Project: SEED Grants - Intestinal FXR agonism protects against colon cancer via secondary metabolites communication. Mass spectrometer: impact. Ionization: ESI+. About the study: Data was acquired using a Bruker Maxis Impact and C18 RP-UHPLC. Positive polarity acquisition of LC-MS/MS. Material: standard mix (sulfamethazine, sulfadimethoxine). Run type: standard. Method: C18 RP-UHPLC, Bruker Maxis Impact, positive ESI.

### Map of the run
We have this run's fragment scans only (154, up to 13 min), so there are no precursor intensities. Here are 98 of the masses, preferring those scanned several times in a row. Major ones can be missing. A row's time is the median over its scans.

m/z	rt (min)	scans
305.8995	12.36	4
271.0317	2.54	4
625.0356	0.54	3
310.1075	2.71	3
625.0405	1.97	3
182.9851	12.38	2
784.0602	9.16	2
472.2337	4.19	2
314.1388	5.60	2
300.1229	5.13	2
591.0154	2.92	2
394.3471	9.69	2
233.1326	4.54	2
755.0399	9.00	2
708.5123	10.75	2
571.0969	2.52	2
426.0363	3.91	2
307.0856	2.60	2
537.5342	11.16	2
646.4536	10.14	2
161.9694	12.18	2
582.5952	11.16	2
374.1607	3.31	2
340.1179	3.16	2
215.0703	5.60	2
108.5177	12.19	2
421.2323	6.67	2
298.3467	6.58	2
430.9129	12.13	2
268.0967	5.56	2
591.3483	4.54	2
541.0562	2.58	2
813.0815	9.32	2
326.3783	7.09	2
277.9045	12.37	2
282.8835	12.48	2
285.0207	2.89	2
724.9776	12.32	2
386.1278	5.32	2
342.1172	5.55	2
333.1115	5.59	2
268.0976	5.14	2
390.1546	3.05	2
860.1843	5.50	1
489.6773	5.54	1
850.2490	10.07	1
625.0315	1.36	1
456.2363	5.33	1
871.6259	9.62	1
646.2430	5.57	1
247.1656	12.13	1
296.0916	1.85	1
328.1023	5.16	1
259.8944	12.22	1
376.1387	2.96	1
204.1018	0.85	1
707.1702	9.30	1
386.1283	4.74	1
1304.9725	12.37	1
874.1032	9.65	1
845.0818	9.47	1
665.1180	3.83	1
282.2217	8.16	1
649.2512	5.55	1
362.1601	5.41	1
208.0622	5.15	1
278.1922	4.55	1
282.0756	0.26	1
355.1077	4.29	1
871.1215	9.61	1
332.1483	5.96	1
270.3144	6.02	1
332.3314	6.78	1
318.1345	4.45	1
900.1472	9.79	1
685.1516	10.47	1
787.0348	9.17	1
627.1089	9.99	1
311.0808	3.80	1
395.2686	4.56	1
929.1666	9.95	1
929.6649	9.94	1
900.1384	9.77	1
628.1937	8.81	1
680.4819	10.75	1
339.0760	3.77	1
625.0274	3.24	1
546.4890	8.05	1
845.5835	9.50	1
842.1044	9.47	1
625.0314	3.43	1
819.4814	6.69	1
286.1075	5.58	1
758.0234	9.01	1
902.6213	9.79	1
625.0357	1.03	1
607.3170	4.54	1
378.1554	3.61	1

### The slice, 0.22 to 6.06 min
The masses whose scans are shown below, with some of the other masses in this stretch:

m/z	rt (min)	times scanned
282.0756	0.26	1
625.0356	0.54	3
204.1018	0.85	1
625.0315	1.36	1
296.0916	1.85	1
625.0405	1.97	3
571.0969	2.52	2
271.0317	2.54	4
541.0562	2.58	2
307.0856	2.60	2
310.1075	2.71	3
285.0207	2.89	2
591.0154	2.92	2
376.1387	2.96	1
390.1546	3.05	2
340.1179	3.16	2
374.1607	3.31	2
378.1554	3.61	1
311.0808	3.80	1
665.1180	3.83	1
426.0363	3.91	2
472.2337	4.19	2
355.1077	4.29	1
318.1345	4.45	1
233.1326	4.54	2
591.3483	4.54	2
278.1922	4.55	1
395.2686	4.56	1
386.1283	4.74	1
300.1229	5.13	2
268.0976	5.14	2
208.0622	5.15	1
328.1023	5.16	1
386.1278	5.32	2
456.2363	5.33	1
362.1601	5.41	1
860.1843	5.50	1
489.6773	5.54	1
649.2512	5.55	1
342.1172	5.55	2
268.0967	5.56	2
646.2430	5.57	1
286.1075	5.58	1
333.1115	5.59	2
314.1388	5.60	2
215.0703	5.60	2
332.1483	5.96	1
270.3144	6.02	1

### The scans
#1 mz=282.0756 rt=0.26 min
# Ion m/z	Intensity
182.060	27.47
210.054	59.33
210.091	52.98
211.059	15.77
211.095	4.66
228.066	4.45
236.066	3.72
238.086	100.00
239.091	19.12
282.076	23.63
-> Precursor loses CO2 to 238.086. Ion C16H12NO4+, likely [M+H]+ of C16H11NO4; structure open. (p = 0.78)

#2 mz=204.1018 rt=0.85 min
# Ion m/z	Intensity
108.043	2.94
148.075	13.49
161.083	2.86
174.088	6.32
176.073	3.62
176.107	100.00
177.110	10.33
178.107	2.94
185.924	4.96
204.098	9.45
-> Precursor loses CO to 176.107. Ion formula probably C12H14NO2+. This ion alone may not settle the call. (p = 0.90)

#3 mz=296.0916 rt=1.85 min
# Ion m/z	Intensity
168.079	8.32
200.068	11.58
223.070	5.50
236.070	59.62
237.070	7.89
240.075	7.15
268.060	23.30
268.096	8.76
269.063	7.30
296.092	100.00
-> Precursor loses CO to 268.096, C2H4 to 268.060, C2H4O2 to 236.070. Ion formula probably C17H14NO4+. This scan alone may not settle the call. (p = 0.73)

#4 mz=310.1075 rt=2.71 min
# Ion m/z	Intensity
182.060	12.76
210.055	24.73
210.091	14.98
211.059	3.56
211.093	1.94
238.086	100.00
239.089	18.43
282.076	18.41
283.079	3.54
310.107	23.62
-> Precursor loses C2H4 to 282.076. Ion formula probably C18H16NO4+. (p = 0.58)

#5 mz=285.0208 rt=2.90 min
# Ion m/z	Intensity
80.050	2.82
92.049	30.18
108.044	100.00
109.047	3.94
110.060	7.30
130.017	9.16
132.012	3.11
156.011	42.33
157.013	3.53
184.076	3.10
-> Neutral formula C10H9ClN4O2S ([M+H]+); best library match Sulfachloropyridazine, SMILES Nc1ccc(S(=O)(=O)Nc2ccc(Cl)nn2)cc1.

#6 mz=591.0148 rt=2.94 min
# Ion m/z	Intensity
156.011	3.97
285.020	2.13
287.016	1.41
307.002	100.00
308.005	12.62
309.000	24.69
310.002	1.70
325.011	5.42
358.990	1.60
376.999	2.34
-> Comes out with scan 5, and together they fit one molecule, C10H9ClN4O2S, as [M+H]+ there and [2M+Na]+ here. The ion is then C20H18Cl2N8NaO4S2+.

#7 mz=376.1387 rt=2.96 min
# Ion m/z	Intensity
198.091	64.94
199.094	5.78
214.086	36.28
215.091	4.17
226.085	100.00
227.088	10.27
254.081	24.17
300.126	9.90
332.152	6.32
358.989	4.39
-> Precursor loses C6H10O5 to 214.086. Ion C19H22NO7+, likely [M+H]+ of C19H21NO7; structure open. (p = 0.88)

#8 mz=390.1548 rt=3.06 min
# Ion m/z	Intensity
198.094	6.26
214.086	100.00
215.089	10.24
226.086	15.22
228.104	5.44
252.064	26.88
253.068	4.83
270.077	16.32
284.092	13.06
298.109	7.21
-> Ion C20H24NO7+, likely [M+H]+ of C20H23NO7; structure open. This scan alone may not settle the call. (p = 0.80)

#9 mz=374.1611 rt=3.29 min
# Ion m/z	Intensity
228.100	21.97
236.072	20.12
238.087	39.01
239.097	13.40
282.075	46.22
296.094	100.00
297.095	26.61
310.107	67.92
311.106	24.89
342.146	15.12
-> Ion formula probably C20H24NO6+. This scan alone may not settle the call.

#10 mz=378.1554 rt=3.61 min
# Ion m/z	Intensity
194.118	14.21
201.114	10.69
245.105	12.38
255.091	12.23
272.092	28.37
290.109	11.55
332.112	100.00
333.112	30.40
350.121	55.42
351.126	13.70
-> Precursor loses C2H6O to 332.112. Ion formula probably C19H24NO7+. This scan alone may not settle the call. (p = 0.72)

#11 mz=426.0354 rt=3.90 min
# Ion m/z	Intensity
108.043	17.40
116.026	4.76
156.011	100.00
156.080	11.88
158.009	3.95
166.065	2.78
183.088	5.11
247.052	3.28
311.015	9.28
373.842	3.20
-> Ion C15H16N5O4S3+, likely [M+H]+ of C15H15N5O4S3; structure open. (p = 0.82).
Ranked candidates for C15H15N5O4S3 [M+H]+: 23% Cc1nnc(NS(=O)(=O)c2ccc(NS(=O)(=O)c3ccc(N)cc3)cc2)s1 (in silico); 77% none of these

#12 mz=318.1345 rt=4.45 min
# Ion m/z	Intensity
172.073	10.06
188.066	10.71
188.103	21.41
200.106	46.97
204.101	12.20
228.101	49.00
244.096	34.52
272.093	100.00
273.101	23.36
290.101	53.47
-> Precursor loses C2H6O to 272.093. Ion formula probably C17H20NO5+. (p = 0.54)

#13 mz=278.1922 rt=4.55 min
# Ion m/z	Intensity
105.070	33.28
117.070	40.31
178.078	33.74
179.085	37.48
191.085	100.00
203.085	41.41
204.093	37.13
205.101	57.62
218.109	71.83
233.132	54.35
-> Low-mass fragments fit 117.070 C9H9+, 105.070 C8H9+. No confident formula. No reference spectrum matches.

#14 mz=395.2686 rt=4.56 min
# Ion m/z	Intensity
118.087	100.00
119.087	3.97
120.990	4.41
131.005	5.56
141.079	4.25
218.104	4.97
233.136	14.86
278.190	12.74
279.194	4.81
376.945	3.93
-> Low-mass fragments fit 118.087 C5H12NO2+. Candidate ion formulas, none certain: C25H35N2O2+ 0.29. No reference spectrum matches.

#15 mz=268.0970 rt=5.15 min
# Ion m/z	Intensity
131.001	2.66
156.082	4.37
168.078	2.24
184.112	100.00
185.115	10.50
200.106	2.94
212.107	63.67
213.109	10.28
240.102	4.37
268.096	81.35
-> Ion formula C16H14NO3+; adduct and structure open. This scan alone may not settle the call. (p = 0.92)

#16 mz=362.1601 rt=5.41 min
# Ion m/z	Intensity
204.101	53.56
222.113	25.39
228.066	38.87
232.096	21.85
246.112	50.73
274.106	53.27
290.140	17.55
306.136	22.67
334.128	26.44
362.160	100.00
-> Precursor loses C2H4 to 334.128. Ion formula probably C19H24NO6+. (p = 0.78)

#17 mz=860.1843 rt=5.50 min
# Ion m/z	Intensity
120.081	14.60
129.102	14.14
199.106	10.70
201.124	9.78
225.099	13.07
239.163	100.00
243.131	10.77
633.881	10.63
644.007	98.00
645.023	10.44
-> Low-mass fragments fit 129.102 C6H13N2O+, 120.081 C8H10N+. No confident formula. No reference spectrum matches.

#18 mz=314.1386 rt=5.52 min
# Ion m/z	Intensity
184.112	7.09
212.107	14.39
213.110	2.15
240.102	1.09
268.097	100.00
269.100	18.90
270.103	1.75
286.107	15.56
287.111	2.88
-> Precursor loses C2H4 to 286.107, C2H6O to 268.097. Likely Coumarin 314, CCOC(=O)c1cc2cc3c4c(c2oc1=O)CCCN4CCC3 (C18H19NO4, [M+H]+). (p = 0.89).
Ranked candidates for C18H19NO4 [M+H]+: 89% Coumarin 314, CCOC(=O)c1cc2cc3c4c(c2oc1=O)CCCN4CCC3; 11% none of these

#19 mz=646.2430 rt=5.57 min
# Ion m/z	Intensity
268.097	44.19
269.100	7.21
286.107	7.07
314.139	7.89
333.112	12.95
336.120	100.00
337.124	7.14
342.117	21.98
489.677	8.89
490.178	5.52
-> Candidate ion formulas, none certain: C39H36NO8+ 0.39. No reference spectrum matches.

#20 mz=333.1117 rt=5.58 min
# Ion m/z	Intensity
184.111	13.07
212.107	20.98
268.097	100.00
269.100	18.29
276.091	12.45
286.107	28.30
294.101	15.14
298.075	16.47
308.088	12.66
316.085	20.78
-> Reads as metal adduct ion. (p = 0.62)

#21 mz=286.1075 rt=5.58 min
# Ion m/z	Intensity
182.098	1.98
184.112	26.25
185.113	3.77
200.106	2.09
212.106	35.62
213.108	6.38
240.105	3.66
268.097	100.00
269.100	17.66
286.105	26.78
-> Precursor loses H2O to 268.097, C2H2O3 to 212.106. Tentatively Coumarin 343, O=C(O)c1cc2cc3c4c(c2oc1=O)CCCN4CCC3 (C16H15NO4, [M+H]+). (p = 0.65). Class: Coumarins and derivatives.
Ranked candidates for C16H15NO4 [M+H]+: 65% Coumarin 343, O=C(O)c1cc2cc3c4c(c2oc1=O)CCCN4CCC3; 35% none of these

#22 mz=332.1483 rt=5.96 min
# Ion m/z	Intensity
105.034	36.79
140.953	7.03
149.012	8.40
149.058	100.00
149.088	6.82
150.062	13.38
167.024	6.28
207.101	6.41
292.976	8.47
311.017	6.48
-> Ion formula probably C18H22NO5+. This ion alone may not settle the call. Some main peaks are unassigned, so the spectrum may be mixed.

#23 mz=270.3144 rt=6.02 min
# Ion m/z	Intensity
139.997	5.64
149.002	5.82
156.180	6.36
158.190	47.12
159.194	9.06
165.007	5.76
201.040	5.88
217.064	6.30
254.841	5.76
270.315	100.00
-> Ion formula probably C18H40N+.

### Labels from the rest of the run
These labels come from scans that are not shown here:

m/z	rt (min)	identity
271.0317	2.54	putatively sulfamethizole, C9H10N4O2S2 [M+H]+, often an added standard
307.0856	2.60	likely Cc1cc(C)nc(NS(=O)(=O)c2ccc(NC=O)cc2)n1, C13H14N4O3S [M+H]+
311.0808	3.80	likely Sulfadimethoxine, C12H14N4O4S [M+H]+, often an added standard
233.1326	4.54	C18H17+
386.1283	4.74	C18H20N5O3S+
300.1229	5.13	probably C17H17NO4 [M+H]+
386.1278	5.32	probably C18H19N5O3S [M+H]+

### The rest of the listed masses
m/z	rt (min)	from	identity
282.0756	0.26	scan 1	probably C16H11NO4 [M+H]+
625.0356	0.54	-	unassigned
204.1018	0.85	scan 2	tentatively C12H14NO2+
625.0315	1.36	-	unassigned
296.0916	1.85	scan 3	tentatively C17H14NO4+
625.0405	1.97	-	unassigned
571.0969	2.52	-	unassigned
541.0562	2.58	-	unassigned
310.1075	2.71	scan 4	tentatively C18H16NO4+
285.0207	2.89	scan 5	putatively Sulfachloropyridazine, C10H9ClN4O2S [M+H]+, often an added standard
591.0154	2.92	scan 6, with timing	probably [2M+Na]+ of the molecule that gives 285.0207 (putatively Sulfachloropyridazine), often an added standard
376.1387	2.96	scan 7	probably C19H21NO7 [M+H]+
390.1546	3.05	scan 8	probably C20H23NO7 [M+H]+
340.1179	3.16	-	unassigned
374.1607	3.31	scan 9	tentatively C20H24NO6+
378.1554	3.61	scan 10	tentatively C19H24NO7+
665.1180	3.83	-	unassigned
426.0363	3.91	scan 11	probably C15H15N5O4S3 [M+H]+
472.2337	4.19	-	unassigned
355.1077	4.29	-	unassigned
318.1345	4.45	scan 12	tentatively C17H20NO5+
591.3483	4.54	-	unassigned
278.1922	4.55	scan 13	unassigned
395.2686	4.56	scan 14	unassigned
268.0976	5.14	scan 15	probably C16H14NO3+
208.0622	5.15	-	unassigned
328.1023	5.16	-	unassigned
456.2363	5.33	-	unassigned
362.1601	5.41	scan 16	tentatively C19H24NO6+
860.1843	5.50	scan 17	unassigned
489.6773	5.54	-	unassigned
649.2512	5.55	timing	probably [2M+Na]+ of the molecule that gives 314.1388 (likely Coumarin 314), usually a lab contaminant
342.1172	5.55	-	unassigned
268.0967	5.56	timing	probably [M+H-H2O]+ of the molecule that gives 286.1075 (tentatively Coumarin 343), usually a lab contaminant
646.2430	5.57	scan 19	unassigned
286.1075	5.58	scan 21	tentatively Coumarin 343, C16H15NO4 [M+H]+, usually a lab contaminant
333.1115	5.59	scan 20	probably a metal adduct ion
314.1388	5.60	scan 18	likely Coumarin 314, C18H19NO4 [M+H]+, usually a lab contaminant
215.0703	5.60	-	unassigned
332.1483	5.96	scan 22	tentatively C18H22NO5+ (the spectrum may be mixed)
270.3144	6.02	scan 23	tentatively C18H40N+

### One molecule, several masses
- At 2.89 min, 2 masses probably come from one molecule, putatively Sulfachloropyridazine (C10H9ClN4O2S), often an added standard: 285.0207 [M+H]+ and 591.0154 [2M+Na]+.
- At 5.58 min, 2 masses probably come from one molecule, tentatively Coumarin 343 (C16H15NO4), usually a lab contaminant: 286.1075 [M+H]+ and 268.0967 [M+H-H2O]+.
- At 5.60 min, 2 masses probably come from one molecule, likely Coumarin 314 (C18H19NO4), usually a lab contaminant: 314.1388 [M+H]+ and 649.2512 [2M+Na]+.